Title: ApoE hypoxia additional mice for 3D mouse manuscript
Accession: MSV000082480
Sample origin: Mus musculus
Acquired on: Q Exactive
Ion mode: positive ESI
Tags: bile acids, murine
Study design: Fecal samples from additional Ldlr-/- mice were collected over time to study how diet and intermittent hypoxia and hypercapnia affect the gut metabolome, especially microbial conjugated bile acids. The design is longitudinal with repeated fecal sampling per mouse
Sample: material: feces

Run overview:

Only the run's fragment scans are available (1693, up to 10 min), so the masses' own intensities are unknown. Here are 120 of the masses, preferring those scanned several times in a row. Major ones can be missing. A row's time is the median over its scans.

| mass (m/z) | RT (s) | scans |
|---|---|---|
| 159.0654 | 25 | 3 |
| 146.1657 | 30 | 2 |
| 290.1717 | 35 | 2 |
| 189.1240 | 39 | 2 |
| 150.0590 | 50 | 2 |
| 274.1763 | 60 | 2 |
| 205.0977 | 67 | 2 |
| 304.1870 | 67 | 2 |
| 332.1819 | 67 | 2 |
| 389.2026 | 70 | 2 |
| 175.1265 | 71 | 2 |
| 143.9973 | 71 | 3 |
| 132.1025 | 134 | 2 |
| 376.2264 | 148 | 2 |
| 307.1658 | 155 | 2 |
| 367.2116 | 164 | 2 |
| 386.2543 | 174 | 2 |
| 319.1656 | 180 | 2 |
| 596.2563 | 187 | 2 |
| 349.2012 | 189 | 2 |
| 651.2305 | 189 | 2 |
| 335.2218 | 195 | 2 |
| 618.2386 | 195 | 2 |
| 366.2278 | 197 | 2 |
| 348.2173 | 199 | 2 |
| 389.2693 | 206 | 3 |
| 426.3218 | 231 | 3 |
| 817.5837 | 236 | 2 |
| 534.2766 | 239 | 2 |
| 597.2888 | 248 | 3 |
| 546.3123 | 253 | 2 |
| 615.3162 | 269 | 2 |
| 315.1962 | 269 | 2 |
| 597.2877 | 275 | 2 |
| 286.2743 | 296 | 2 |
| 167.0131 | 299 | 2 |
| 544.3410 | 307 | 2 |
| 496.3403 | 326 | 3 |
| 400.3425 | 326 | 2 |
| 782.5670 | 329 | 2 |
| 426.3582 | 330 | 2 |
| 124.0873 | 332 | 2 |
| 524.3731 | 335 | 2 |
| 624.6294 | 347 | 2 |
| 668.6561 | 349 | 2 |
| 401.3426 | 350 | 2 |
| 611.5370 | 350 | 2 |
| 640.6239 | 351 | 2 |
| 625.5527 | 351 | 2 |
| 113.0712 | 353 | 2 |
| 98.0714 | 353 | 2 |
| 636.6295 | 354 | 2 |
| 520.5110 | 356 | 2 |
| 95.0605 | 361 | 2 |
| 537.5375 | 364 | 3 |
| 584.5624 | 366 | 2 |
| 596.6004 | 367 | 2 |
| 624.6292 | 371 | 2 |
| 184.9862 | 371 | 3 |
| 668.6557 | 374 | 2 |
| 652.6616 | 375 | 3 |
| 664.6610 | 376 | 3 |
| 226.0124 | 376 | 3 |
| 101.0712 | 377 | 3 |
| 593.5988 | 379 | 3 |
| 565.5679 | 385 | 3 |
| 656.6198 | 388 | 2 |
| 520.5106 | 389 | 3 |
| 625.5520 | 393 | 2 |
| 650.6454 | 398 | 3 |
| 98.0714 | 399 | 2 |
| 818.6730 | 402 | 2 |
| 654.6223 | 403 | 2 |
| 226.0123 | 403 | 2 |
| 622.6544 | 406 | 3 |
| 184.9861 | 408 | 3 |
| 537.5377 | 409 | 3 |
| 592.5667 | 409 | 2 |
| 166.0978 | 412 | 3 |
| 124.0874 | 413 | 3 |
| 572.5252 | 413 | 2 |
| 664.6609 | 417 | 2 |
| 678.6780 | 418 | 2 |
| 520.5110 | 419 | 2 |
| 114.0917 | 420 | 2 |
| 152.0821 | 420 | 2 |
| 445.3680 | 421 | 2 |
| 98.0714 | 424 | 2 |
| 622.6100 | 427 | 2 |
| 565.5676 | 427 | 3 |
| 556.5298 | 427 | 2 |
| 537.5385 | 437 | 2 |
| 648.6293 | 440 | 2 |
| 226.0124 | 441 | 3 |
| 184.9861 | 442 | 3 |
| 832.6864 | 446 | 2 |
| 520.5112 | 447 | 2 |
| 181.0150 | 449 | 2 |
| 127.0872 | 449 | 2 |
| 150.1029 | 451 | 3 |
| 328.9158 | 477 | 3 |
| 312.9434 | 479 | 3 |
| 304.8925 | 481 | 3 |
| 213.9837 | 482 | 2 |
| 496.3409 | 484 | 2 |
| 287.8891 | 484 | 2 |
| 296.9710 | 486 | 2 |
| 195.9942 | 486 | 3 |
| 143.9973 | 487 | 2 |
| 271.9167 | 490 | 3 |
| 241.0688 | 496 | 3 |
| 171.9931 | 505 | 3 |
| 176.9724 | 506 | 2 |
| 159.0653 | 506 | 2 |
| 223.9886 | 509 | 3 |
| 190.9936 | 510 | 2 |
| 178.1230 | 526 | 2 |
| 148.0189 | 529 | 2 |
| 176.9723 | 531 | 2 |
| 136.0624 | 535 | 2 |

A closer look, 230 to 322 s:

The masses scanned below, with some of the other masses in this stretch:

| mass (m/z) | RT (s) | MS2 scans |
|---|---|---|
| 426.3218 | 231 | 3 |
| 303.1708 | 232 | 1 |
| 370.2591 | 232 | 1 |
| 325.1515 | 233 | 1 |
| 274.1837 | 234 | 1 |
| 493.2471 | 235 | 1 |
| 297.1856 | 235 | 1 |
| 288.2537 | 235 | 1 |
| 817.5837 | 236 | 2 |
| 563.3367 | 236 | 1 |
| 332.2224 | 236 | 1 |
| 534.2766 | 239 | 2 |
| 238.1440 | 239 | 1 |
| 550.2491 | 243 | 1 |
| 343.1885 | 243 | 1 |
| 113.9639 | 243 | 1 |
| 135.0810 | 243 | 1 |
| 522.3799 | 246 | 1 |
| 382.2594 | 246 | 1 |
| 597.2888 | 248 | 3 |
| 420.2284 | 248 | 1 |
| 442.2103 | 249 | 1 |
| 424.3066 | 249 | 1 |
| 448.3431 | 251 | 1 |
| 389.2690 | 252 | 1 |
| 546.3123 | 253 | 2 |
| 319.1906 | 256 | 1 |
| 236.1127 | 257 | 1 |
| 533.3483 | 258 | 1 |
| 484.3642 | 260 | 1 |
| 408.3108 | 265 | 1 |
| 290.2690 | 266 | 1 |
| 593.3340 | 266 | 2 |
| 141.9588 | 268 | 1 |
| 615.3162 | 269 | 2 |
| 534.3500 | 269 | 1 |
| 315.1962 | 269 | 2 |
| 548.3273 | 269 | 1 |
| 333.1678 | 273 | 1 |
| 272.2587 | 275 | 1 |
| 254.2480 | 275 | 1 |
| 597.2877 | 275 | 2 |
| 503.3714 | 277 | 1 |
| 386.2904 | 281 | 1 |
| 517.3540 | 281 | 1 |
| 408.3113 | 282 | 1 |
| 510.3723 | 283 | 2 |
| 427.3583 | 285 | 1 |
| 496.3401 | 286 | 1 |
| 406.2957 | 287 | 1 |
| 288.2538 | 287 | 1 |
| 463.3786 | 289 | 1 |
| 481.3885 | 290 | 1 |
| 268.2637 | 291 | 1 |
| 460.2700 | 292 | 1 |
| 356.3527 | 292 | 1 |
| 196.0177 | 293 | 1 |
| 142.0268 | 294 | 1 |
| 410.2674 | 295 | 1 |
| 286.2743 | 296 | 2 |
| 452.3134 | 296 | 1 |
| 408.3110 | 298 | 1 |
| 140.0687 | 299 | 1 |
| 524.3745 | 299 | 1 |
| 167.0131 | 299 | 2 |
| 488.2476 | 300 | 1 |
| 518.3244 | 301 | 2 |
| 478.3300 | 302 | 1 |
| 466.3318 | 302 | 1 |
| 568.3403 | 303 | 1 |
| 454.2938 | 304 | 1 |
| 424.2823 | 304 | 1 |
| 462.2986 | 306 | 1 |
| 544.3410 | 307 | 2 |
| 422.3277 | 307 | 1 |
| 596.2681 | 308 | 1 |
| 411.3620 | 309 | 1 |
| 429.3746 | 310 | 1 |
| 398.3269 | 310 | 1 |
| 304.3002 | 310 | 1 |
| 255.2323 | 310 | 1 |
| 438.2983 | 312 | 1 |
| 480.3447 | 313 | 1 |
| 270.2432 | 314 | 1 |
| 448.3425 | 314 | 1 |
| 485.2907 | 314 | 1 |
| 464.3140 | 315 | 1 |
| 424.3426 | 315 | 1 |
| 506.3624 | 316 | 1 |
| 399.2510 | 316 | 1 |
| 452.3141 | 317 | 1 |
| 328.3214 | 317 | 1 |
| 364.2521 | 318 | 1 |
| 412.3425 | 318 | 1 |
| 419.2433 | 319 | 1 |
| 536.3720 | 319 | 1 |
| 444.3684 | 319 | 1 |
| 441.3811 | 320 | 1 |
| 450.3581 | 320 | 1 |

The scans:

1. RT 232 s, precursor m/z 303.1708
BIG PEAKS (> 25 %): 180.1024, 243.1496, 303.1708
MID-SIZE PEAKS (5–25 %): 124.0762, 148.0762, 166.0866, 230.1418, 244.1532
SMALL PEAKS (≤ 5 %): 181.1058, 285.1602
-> C17H23N2O3+; most likely C17H22N2O3 as [M+H]+. No structure assigned. Confidence 0.88.
Peak formulas, by exact mass: 303.1708 = C17H23N2O3+ (precursor); 285.1602 = C17H21N2O2+ (loss of H2O); 243.1496 = C15H19N2O+ (loss of C2H4O2); 180.1024 = C10H14NO2+ (loss of C7H9NO); 166.0866 = C9H12NO2+ (loss of C8H11NO); 148.0762 = C9H10NO+ (loss of C8H13NO2); 124.0762 = C7H10NO+ (loss of C10H13NO2)
Ranked candidates for C17H22N2O3 [M+H]+: CCC1=C(C)C(=O)NC1=Cc1[nH]c(C)c(CCC(=O)O)c1C (17%); CCC1=C(C)C(=O)NC1=Cc1[nH]c(C)c(CC(=O)OC)c1C (4%); C=CC1=C(C)C(Cc2[nH]cc(CCC(=O)OC)c2C)NC1=O (4%); none of these (75%)

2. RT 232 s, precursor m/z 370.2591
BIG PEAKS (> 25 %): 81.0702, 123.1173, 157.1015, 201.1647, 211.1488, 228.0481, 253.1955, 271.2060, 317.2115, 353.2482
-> C20H36NO5+; most likely C20H32O5 as [M+NH4]+. No structure assigned. Confidence 0.92.
Peak formulas, by exact mass: 317.2115 = C20H29O3+ (loss of 2 H2O + NH3); 271.2060 = C19H27O+; 253.1955 = C19H25+; 201.1647 = C15H21+; 157.1015 = C12H13+; 123.1173 = C9H15+; 81.0702 = C6H9+

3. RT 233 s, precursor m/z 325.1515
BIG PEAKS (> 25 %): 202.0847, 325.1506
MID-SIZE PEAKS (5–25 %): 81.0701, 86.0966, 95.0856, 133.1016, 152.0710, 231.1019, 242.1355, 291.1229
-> Small ions: 152.0710 C8H10NO2+, 133.1016 C10H13+, 95.0856 C7H11+, 86.0966 C5H12N+, 81.0701 C6H9+. Often a marker: 86.0966 (leucine or isoleucine immonium); isomers are possible. No confident formula. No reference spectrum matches.

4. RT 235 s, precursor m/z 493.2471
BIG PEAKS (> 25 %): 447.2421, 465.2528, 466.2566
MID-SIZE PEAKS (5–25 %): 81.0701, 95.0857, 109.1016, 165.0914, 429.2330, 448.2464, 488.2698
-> Precursor loses CO to 465.2528, CH2O2 to 447.2421. Small ions: 109.1016 C8H13+, 95.0857 C7H11+, 81.0701 C6H9+. No confident formula. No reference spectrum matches.

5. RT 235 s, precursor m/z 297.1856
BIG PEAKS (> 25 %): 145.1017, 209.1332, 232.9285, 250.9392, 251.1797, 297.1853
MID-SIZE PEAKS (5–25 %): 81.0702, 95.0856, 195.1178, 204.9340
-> Ion formula C20H25O2+; adduct and structure open. This scan alone may not settle the call. Confidence 0.90.
Peak formulas, by exact mass: 297.1853 = C20H25O2+ (precursor); 251.1797 = C19H23+ (loss of CH2O2); 209.1332 = C16H17+ (loss of C4H8O2); 195.1178 = C15H15+ (loss of C5H10O2); 145.1017 = C11H13+ (loss of C9H12O2); 95.0856 = C7H11+; 81.0702 = C6H9+

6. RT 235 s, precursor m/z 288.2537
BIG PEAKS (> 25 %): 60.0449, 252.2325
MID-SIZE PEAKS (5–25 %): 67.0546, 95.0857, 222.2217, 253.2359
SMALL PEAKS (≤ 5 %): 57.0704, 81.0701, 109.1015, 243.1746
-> C16H34NO3+; most likely C16H33NO3 as [M+H]+. No structure assigned. Confidence 0.98.
Peak formulas, by exact mass: 252.2325 = C16H30NO+ (loss of 2 H2O); 222.2217 = C15H28N+; 109.1015 = C8H13+; 95.0857 = C7H11+; 81.0701 = C6H9+; 67.0546 = C5H7+; 60.0449 = C2H6NO+; 57.0704 = C4H9+

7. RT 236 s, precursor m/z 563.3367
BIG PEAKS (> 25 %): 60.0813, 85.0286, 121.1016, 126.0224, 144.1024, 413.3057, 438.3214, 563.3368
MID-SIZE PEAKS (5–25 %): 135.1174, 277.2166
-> C27H51N2O8S+; most likely C27H50N2O8S as [M+H]+. No structure assigned. Confidence 0.95.
Peak formulas, by exact mass: 563.3368 = C27H51N2O8S+ (precursor); 438.3214 = C25H44NO5+ (loss of C2H7NO3S); 277.2166 = C18H29O2+; 144.1024 = C7H14NO2+; 135.1174 = C10H15+; 126.0224 = C2H8NO3S+; 121.1016 = C9H13+; 85.0286 = C4H5O2+; 60.0813 = C3H10N+
Ranked candidates for C27H50N2O8S [M+H]+: C[N+](C)(C)CC(CC(=O)[O-])OC(=O)CCCCCCCC=CCCCCCCCC(=O)NCCS(=O)(=O)O (in silico) (19%); none of these (81%)

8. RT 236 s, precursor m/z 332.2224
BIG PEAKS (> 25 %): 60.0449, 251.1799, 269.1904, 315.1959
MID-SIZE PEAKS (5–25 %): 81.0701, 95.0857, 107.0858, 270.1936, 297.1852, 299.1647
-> Ion formula C20H30NO3+; adduct and structure open. Confidence 1.00.
Peak formulas, by exact mass: 315.1959 = C20H27O3+ (loss of NH3); 297.1852 = C20H25O2+ (loss of H2O + NH3); 269.1904 = C19H25O+ (loss of CH5NO2); 251.1799 = C19H23+; 107.0858 = C8H11+; 95.0857 = C7H11+; 81.0701 = C6H9+

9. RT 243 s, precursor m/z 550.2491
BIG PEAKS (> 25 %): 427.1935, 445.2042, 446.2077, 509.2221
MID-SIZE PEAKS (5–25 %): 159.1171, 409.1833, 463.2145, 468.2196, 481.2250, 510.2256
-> Small ions: 159.1171 C12H15+. No confident formula. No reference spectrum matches.

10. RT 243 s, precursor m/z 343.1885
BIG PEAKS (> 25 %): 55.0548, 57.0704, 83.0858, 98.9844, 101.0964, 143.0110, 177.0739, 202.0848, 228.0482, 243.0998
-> Tentatively bis(2-butoxyethyl) 2-hydroxyethyl phosphate, CCCCOCCOP(=O)(OCCO)OCCOCCCC or a related isomer (C14H31O7P, [M+H]+). Confidence 0.52. Likely class: Organic phosphoric acids and derivatives.
Peak formulas, by exact mass: 243.0998 = C8H20O6P+ (loss of C6H12O); 143.0110 = C2H8O5P+; 101.0964 = C6H13O+; 98.9844 = H4O4P+; 83.0858 = C6H11+; 57.0704 = C4H9+; 55.0548 = C4H7+
Ranked candidates for C14H31O7P [M+H]+: bis(2-butoxyethyl) 2-hydroxyethyl phosphate, CCCCOCCOP(=O)(OCCO)OCCOCCCC (41%); CCCCOCCOCCOP(=O)(O)OCCOCCCC (in silico) (6%); none of these (53%)

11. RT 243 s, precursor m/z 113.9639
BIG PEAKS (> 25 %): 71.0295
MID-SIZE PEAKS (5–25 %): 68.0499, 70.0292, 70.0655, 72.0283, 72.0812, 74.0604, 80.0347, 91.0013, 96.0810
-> No confident formula. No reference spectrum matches.

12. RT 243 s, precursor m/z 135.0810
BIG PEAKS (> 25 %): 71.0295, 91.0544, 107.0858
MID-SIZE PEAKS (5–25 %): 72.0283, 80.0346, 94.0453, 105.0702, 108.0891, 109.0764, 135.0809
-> C9H11O+; most likely C9H10O as [M+H]+. No structure assigned. Confidence 0.98. Likely class: Benzene and substituted derivatives.
Peak formulas, by exact mass: 135.0809 = C9H11O+ (precursor); 107.0858 = C8H11+ (loss of CO); 105.0702 = C8H9+ (loss of CH2O); 91.0544 = C7H7+ (loss of C2H4O)
Ranked candidates for C9H10O [M+H]+: 2,4-Dimethylbenzaldehyde, Cc1ccc(C=O)c(C)c1 (22%); 3,4-Dimethylbenzaldehyde, Cc1ccc(C=O)cc1C (9%); 3,5-Dimethylbenzaldehyde, Cc1cc(C)cc(C=O)c1 (5%); 2,3-Dimethylbenzaldehyde, Cc1cccc(C=O)c1C (4%); none of these (60%)

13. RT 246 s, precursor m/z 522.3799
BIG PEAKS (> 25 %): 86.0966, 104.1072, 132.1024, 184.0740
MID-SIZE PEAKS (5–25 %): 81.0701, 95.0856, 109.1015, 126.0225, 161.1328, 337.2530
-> Small ions: 161.1328 C12H17+, 132.1024 C6H14NO2+, 109.1015 C8H13+, 104.1072 C5H14NO+, 95.0856 C7H11+, 86.0966 C5H12N+, 81.0701 C6H9+. Often a marker: 104.1072 (choline); isomers are possible. No confident formula. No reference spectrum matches.

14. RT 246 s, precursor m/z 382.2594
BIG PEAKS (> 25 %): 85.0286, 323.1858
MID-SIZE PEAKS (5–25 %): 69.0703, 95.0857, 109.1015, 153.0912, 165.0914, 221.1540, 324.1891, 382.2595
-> Ion formula C21H36NO5+; adduct and structure open. Confidence 0.99.
Peak formulas, by exact mass: 382.2595 = C21H36NO5+ (precursor); 323.1858 = C18H27O5+ (loss of C3H9N); 221.1540 = C14H21O2+ (loss of C7H15NO3); 165.0914 = C10H13O2+; 153.0912 = C9H13O2+; 109.1015 = C8H13+; 95.0857 = C7H11+; 85.0286 = C4H5O2+; 69.0703 = C5H9+

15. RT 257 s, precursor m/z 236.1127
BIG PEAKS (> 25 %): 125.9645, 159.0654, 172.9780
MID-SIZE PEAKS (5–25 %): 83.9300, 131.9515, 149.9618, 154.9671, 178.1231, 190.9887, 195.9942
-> Ion formula C9H18NO6+; adduct and structure open. Some main peaks are unassigned, so the spectrum may be mixed.

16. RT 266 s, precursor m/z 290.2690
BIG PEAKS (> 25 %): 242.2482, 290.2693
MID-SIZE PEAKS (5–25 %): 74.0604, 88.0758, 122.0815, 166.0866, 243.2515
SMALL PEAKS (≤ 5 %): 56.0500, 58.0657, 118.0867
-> C16H36NO3+; most likely C16H35NO3 as [M+H]+. No structure assigned. Confidence 0.88. Likely class: Organonitrogen compounds.
Peak formulas, by exact mass: 290.2693 = C16H36NO3+ (precursor); 242.2482 = C15H32NO+ (loss of CH4O2); 122.0815 = C4H12NO3+ (loss of C12H24); 118.0867 = C5H12NO2+ (loss of C11H24O); 88.0758 = C4H10NO+; 74.0604 = C3H8NO+; 58.0657 = C3H8N+; 56.0500 = C3H6N+
Ranked candidates for C16H35NO3 [M+H]+: N,N-bis(2-hydroxyethyl)dodecan-1-amine oxide, CCCCCCCCCCCC[N+]([O-])(CCO)CCO (49%); none of these (51%)

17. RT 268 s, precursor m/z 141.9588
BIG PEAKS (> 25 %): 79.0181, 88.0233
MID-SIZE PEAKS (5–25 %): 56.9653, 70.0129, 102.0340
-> No confident formula. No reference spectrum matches.

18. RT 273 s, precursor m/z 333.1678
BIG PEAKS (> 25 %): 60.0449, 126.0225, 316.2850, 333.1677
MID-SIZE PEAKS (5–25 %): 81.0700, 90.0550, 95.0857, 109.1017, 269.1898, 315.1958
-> Ion formula C17H26NaO5+; adduct and structure open. Another ion of the same compound would help confirm this. Some main peaks are unassigned, so the spectrum may be mixed.

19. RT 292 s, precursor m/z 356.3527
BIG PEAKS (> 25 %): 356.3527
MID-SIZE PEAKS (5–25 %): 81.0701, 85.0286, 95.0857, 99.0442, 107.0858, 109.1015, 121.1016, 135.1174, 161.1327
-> Best ion formula, uncertain: C22H46NO2+. Confidence 0.52.
Peak formulas, by exact mass: 356.3527 = C22H46NO2+ (precursor); 161.1327 = C12H17+; 135.1174 = C10H15+; 121.1016 = C9H13+; 109.1015 = C8H13+; 107.0858 = C8H11+; 99.0442 = C5H7O2+; 95.0857 = C7H11+; 85.0286 = C4H5O2+; 81.0701 = C6H9+

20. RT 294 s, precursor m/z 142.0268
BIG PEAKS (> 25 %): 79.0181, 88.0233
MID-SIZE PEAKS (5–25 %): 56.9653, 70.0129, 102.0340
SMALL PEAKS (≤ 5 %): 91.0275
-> Small ions: 102.0340 C7H4N+, 79.0181 C5H3O+. No confident formula. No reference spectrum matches.

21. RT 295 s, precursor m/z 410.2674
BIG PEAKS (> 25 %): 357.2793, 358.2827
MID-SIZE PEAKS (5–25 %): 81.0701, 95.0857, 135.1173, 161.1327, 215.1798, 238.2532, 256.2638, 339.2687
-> Small ions: 161.1327 C12H17+, 135.1173 C10H15+, 95.0857 C7H11+, 81.0701 C6H9+. No confident formula. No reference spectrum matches.

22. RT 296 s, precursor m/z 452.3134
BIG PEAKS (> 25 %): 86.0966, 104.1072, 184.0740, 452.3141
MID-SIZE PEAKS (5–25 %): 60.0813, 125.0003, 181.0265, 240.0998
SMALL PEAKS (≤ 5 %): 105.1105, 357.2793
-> C22H47NO6P+; most likely C22H46NO6P as [M+H]+. No structure assigned. Confidence 0.98. Likely class: Glycerophospholipids.
Peak formulas, by exact mass: 452.3141 = C22H47NO6P+ (precursor); 240.0998 = C8H19NO5P+; 184.0740 = C5H15NO4P+; 181.0265 = C5H10O5P+; 125.0003 = C2H6O4P+; 104.1072 = C5H14NO+; 86.0966 = C5H12N+; 60.0813 = C3H10N+

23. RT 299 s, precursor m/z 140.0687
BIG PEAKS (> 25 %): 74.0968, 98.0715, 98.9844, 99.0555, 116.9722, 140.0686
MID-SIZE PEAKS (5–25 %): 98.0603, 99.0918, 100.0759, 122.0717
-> Small ions: 100.0759 C5H10NO+, 99.0555 C4H7N2O+, 98.0715 C4H8N3+, 98.0603 C5H8NO+. No confident formula. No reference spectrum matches.

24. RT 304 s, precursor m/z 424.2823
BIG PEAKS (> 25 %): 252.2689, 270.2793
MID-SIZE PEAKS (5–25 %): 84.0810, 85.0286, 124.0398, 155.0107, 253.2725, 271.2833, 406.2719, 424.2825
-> C20H43NO6P+; most likely C20H42NO6P as [M+H]+. No structure assigned. Confidence 0.87. Likely class: Glycerophospholipids.
Peak formulas, by exact mass: 424.2825 = C20H43NO6P+ (precursor); 406.2719 = C20H41NO5P+ (loss of H2O); 270.2793 = C17H36NO+ (loss of C3H7O5P); 252.2689 = C17H34N+ (loss of C3H9O6P); 155.0107 = C3H8O5P+; 124.0398 = C6H6NO2+; 85.0286 = C4H5O2+; 84.0810 = C5H10N+

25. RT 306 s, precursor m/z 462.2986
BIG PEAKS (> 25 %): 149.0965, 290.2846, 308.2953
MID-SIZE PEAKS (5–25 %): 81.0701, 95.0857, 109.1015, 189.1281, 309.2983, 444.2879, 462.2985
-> Best ion formula, uncertain: C23H45NO6P+. Another ion of the same compound would help confirm this. Confidence 0.80.
Peak formulas, by exact mass: 462.2985 = C23H45NO6P+ (precursor); 444.2879 = C23H43NO5P+ (loss of H2O); 308.2953 = C20H38NO+ (loss of C3H7O5P); 290.2846 = C20H36N+ (loss of C3H9O6P); 189.1281 = C13H17O+; 149.0965 = C10H13O+; 109.1015 = C8H13+; 95.0857 = C7H11+; 81.0701 = C6H9+

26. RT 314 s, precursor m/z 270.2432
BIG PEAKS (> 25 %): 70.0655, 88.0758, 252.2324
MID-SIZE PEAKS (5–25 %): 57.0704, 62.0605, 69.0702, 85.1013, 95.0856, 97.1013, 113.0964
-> Ion formula C16H32NO2+; adduct and structure open. Confidence 0.98.
Peak formulas, by exact mass: 252.2324 = C16H30NO+ (loss of H2O); 113.0964 = C7H13O+ (loss of C9H19NO); 97.1013 = C7H13+ (loss of C9H19NO2); 95.0856 = C7H11+ (loss of C9H21NO2); 85.1013 = C6H13+ (loss of C10H19NO2); 69.0702 = C5H9+; 57.0704 = C4H9+

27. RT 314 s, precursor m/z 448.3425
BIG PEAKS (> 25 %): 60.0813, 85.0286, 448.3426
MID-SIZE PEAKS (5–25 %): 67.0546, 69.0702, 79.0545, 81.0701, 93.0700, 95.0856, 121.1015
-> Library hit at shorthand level: CAR 20:4 | C27H45NO4 | [M+H]+. Class: acylcarnitine.
Peak formulas, by exact mass: 448.3426 = C27H46NO4+ (precursor); 121.1015 = C9H13+; 95.0856 = C7H11+; 93.0700 = C7H9+; 85.0286 = C4H5O2+; 81.0701 = C6H9+; 79.0545 = C6H7+; 69.0702 = C5H9+; 67.0546 = C5H7+; 60.0813 = C3H10N+

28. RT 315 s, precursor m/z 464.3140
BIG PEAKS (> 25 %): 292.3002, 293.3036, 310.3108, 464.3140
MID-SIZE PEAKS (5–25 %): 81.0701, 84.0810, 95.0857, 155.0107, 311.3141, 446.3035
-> C23H47NO6P+; most likely C23H46NO6P as [M+H]+. No structure assigned. Confidence 0.97. Likely class: Glycerophospholipids.
Peak formulas, by exact mass: 464.3140 = C23H47NO6P+ (precursor); 446.3035 = C23H45NO5P+ (loss of H2O); 310.3108 = C20H40NO+ (loss of C3H7O5P); 292.3002 = C20H38N+ (loss of C3H9O6P); 155.0107 = C3H8O5P+; 95.0857 = C7H11+; 84.0810 = C5H10N+; 81.0701 = C6H9+
Ranked candidates for C23H46NO6P [M+H]+: CCCCCC=CCC=CCCCCCCCCNCCOP(=O)(O)OCC(O)CO (in silico) (13%); none of these (87%)

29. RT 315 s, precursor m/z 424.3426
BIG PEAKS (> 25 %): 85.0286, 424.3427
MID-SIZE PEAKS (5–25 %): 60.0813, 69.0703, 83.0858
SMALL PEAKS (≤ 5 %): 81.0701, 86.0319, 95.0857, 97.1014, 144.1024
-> Ion formula C25H46NO4+; adduct and structure open. Confidence 1.00. Likely class: Fatty Acyls.
Peak formulas, by exact mass: 424.3427 = C25H46NO4+ (precursor); 85.0286 = C4H5O2+; 83.0858 = C6H11+; 69.0703 = C5H9+; 60.0813 = C3H10N+

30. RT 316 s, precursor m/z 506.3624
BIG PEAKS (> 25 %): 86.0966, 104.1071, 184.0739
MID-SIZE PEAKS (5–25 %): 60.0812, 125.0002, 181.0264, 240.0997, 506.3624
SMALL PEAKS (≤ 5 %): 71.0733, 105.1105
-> [M+H]+ of LPC O-18:2, C26H52NO6P. Confidence 0.93.
Peak formulas, by exact mass: 506.3624 = C26H53NO6P+ (precursor); 240.0997 = C8H19NO5P+; 184.0739 = C5H15NO4P+; 181.0264 = C5H10O5P+; 125.0002 = C2H6O4P+; 104.1071 = C5H14NO+; 86.0966 = C5H12N+; 60.0812 = C3H10N+

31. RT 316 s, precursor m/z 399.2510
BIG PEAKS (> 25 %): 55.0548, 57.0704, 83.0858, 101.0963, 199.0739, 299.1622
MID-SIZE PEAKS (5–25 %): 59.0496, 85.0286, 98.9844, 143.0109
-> [M+H]+ of C18H39O7P: Tri(butoxyethyl)phosphate, CCCCOCCOP(=O)(OCCOCCCC)OCCOCCCC. Confidence 0.96. Likely class: Organic phosphoric acids and derivatives.
Peak formulas, by exact mass: 299.1622 = C12H28O6P+ from *OP(=O)(OCCOCCCC)OCCOCCCC; 199.0739 = C6H16O5P+; 143.0109 = C2H8O5P+; 101.0963 = C6H13O+ from *CCOCCCC; 98.9844 = H4O4P+; 85.0286 = C4H5O2+; 83.0858 = C6H11+; 59.0496 = C3H7O+; 57.0704 = C4H9+ from *CCCC; 55.0548 = C4H7+
Ranked candidates for C18H39O7P [M+H]+: Tri(butoxyethyl)phosphate, CCCCOCCOP(=O)(OCCOCCCC)OCCOCCCC (96%); none of these (4%)

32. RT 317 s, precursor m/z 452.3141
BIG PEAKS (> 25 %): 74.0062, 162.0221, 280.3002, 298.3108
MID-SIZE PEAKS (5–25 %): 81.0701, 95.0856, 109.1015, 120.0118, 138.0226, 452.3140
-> Small ions: 109.1015 C8H13+, 95.0856 C7H11+, 81.0701 C6H9+. No confident formula. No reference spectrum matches.

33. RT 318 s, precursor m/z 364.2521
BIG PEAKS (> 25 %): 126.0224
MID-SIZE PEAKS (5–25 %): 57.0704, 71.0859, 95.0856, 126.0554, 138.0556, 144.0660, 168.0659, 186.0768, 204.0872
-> Putatively Tau-C16:0 (C18H37NO4S, [M+H]+): CCCCCCCCCCCCCCCC(=O)NCCS(=O)(=O)O The spectrum does not place double bonds or branches. Compound class: Fatty Acyls.
Peak formulas, by exact mass: 144.0660 = C6H10NO3+; 138.0556 = C7H8NO2+; 126.0554 = C6H8NO2+; 126.0224 = C2H8NO3S+; 95.0856 = C7H11+; 71.0859 = C5H11+; 57.0704 = C4H9+

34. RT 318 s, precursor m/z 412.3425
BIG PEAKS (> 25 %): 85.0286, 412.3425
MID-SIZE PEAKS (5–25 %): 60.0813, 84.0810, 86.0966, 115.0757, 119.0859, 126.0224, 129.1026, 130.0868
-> CAR 17:1, C24H45NO4, [M+H]+; acylcarnitine by its class-specific fragments.
Peak formulas, by exact mass: 412.3425 = C24H46NO4+ (precursor); 130.0868 = C6H12NO2+; 119.0859 = C9H11+; 115.0757 = C6H11O2+; 86.0966 = C5H12N+; 85.0286 = C4H5O2+; 84.0810 = C5H10N+; 60.0813 = C3H10N+

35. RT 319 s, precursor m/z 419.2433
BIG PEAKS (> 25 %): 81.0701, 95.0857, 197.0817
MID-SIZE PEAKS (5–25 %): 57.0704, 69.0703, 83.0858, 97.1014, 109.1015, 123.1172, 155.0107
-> Ion formula C24H35O6+; adduct and structure open. Confidence 0.99. Likely class: Prenol lipids.
Peak formulas, by exact mass: 197.0817 = C10H13O4+; 123.1172 = C9H15+; 109.1015 = C8H13+; 97.1014 = C7H13+; 95.0857 = C7H11+; 83.0858 = C6H11+; 81.0701 = C6H9+; 69.0703 = C5H9+; 57.0704 = C4H9+

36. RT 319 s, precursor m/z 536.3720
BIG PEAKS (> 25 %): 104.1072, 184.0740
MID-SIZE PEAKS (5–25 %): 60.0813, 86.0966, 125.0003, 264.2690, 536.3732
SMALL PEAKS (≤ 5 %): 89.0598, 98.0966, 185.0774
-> [M+H]+ of LPC 19:1, C27H54NO7P (rule-based lipid annotation).
Peak formulas, by exact mass: 536.3732 = C27H55NO7P+ (precursor); 264.2690 = C18H34N+; 184.0740 = C5H15NO4P+; 125.0003 = C2H6O4P+; 104.1072 = C5H14NO+; 98.0966 = C6H12N+; 86.0966 = C5H12N+; 60.0813 = C3H10N+

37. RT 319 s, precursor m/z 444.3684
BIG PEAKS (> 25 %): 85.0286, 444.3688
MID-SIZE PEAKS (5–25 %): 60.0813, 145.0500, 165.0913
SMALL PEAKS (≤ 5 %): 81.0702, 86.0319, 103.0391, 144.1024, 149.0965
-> [M+H]+ of CAR 18:0;O, C25H49NO5 (rule-based lipid annotation). The places of the oxygens and of any double bond are not determined.
Peak formulas, by exact mass: 444.3688 = C25H50NO5+ (precursor); 165.0913 = C10H13O2+; 145.0500 = C6H9O4+; 103.0391 = C4H7O3+; 85.0286 = C4H5O2+; 60.0813 = C3H10N+

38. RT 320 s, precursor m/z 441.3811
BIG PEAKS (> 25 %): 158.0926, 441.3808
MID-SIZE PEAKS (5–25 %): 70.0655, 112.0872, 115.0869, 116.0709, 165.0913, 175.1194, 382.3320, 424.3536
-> C24H48N4O3, [M+H]+, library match (level 2). SMILES CCCCCCCCCCCCCCCCCC(=O)NC(CCCNC(=N)N)C(=O)O The spectrum does not place double bonds or branches.
Peak formulas, by exact mass: 441.3808 = C24H49N4O3+ (precursor); 424.3536 = C24H46N3O3+ (loss of NH3); 382.3320 = C23H44NO3+ (loss of CH5N3); 175.1194 = C6H15N4O2+; 165.0913 = C10H13O2+; 158.0926 = C6H12N3O2+; 116.0709 = C5H10NO2+; 115.0869 = C5H11N2O+; 112.0872 = C5H10N3+; 70.0655 = C4H8N+

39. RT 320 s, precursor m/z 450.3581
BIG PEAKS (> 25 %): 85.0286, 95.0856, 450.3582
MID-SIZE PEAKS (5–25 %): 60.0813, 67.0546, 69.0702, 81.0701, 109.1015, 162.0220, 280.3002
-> Ion formula C27H48NO4+; adduct and structure open. Confidence 1.00. Likely class: Fatty Acyls.
Peak formulas, by exact mass: 450.3582 = C27H48NO4+ (precursor); 280.3002 = C19H38N+ (loss of C8H10O4); 109.1015 = C8H13+; 95.0856 = C7H11+; 85.0286 = C4H5O2+; 81.0701 = C6H9+; 69.0702 = C5H9+; 67.0546 = C5H7+; 60.0813 = C3H10N+

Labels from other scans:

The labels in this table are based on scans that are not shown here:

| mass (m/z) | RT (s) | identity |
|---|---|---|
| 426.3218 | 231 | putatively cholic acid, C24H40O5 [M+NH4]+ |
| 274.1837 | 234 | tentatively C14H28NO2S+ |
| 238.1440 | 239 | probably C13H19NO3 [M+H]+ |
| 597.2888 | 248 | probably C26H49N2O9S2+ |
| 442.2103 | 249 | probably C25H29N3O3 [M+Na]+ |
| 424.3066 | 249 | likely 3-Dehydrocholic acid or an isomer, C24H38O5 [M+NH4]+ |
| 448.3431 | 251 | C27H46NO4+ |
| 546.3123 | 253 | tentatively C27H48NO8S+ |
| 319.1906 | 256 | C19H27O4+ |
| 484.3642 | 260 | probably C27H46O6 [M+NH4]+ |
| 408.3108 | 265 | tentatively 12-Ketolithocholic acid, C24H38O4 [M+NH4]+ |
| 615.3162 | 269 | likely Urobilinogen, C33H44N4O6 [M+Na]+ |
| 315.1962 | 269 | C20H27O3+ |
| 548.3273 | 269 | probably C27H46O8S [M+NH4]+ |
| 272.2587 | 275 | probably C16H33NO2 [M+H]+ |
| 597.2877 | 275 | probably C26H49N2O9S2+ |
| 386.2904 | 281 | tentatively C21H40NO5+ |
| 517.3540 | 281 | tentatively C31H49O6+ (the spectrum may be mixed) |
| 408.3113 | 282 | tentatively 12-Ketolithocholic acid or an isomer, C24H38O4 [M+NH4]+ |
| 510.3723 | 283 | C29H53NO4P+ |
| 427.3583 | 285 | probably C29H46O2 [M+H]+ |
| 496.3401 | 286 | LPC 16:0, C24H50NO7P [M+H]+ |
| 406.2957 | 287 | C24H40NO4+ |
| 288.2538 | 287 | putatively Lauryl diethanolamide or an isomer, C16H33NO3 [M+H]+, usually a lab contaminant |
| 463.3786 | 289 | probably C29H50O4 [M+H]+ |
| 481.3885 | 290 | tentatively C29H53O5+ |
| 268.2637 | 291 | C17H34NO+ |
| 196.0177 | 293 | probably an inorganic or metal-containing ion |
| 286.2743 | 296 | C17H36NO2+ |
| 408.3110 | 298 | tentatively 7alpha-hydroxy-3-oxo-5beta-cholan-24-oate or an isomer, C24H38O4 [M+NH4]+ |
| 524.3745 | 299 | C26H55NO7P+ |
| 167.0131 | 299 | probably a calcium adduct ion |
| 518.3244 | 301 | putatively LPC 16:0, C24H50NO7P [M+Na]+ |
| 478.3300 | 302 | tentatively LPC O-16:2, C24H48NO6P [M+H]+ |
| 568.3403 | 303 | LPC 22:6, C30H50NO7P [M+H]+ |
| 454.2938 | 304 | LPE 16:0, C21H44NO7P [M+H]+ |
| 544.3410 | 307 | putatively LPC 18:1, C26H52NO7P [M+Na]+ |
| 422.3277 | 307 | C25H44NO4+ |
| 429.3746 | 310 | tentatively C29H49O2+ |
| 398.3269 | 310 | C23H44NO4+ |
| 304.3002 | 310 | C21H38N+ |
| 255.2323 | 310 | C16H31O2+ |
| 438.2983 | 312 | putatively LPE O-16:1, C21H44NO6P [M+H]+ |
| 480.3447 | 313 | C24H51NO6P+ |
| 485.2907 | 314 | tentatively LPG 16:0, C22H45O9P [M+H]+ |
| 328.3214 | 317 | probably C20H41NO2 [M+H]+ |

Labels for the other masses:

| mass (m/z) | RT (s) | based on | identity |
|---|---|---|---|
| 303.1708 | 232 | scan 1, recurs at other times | probably C17H22N2O3 [M+H]+ (perhaps background, or a peak's tail) |
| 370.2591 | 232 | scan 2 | probably C20H32O5 [M+NH4]+ |
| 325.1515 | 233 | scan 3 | unlabelled |
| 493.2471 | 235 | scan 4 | unlabelled |
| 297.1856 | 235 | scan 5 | probably C20H25O2+ |
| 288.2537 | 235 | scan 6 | probably C16H33NO3 [M+H]+ |
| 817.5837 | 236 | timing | probably [2M+H]+ of the molecule that gives 426.3218 (putatively cholic acid) |
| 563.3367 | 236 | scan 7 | probably C27H50N2O8S [M+H]+ |
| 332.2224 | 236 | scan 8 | C20H30NO3+ |
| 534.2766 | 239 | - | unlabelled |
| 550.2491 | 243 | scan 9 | unlabelled |
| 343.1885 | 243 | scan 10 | tentatively bis(2-butoxyethyl) 2-hydroxyethyl phosphate or an isomer, C14H31O7P [M+H]+, usually a lab contaminant |
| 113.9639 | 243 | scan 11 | unlabelled |
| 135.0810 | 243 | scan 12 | probably C9H10O [M+H]+ |
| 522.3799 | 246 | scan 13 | unlabelled |
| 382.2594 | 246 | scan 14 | C21H36NO5+ |
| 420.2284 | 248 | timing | probably [M+H]+ of the molecule that gives 442.2103 (C25H29N3O3) |
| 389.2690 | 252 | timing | probably [M+H-H2O]+ of the molecule that gives 424.3066 (likely 3-Dehydrocholic acid or an isomer) |
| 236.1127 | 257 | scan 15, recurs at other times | probably C9H18NO6+ (the spectrum may be mixed) (perhaps background, or a peak's tail) |
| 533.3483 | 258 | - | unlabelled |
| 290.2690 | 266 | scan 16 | probably C16H35NO3 [M+H]+ |
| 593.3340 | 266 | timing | probably [M+H]+ of the molecule that gives 615.3162 (likely Urobilinogen) |
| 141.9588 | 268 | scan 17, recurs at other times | unlabelled (perhaps background, or a peak's tail) |
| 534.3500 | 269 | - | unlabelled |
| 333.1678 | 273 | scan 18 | probably C17H26NaO5+ (the spectrum may be mixed) |
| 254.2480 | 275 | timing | probably [M+H-H2O]+ of the molecule that gives 272.2587 (C16H33NO2) |
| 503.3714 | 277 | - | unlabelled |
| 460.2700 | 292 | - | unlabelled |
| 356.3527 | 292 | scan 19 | tentatively C22H46NO2+ |
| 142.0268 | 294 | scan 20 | unlabelled |
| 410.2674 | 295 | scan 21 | unlabelled |
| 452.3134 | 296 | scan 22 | probably C22H46NO6P [M+H]+ |
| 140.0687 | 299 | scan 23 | unlabelled |
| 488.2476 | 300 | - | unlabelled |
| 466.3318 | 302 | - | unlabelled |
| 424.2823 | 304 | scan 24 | probably C20H42NO6P [M+H]+ |
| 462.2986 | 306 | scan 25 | tentatively C23H45NO6P+ |
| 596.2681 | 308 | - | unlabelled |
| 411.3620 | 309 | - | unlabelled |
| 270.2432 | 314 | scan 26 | C16H32NO2+ |
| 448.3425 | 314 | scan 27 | putatively CAR 20:4, C27H45NO4 [M+H]+ |
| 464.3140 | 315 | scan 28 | probably C23H46NO6P [M+H]+ |
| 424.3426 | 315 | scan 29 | C25H46NO4+ |
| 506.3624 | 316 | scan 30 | LPC O-18:2, C26H52NO6P [M+H]+ |
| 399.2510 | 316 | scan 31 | Tri(butoxyethyl)phosphate, C18H39O7P [M+H]+, usually a lab contaminant |
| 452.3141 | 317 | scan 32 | unlabelled |
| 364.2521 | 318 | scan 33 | putatively Tau-C16:0 or an isomer, C18H37NO4S [M+H]+ |
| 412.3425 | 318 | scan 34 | CAR 17:1, C24H45NO4 [M+H]+ |
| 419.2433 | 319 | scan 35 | C24H35O6+ |
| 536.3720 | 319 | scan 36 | LPC 19:1, C27H54NO7P [M+H]+ |
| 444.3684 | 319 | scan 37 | CAR 18:0;O, C25H49NO5 [M+H]+ |
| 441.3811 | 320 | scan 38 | putatively CCCCCCCCCCCCCCCCCC(=O)NC(CCCNC(=N)N)C(=O)O or an isomer, C24H48N4O3 [M+H]+ |
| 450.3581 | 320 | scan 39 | C27H48NO4+ |

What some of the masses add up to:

- At 231 s, 2 masses probably come from one molecule, putatively cholic acid (C24H40O5): 426.3218 [M+NH4]+ and 817.5837 [2M+H]+.
- At 249 s, 2 masses probably come from one molecule, C25H29N3O3: 442.2103 [M+Na]+ and 420.2284 [M+H]+.
- At 249 s, 2 masses probably come from one molecule, likely 3-Dehydrocholic acid or an isomer (C24H38O5): 424.3066 [M+NH4]+ and 389.2690 [M+H-H2O]+.
- At 269 s, 2 masses probably come from one molecule, likely Urobilinogen (C33H44N4O6): 615.3162 [M+Na]+ and 593.3340 [M+H]+.
- At 275 s, 2 masses probably come from one molecule, C16H33NO2: 272.2587 [M+H]+ and 254.2480 [M+H-H2O]+.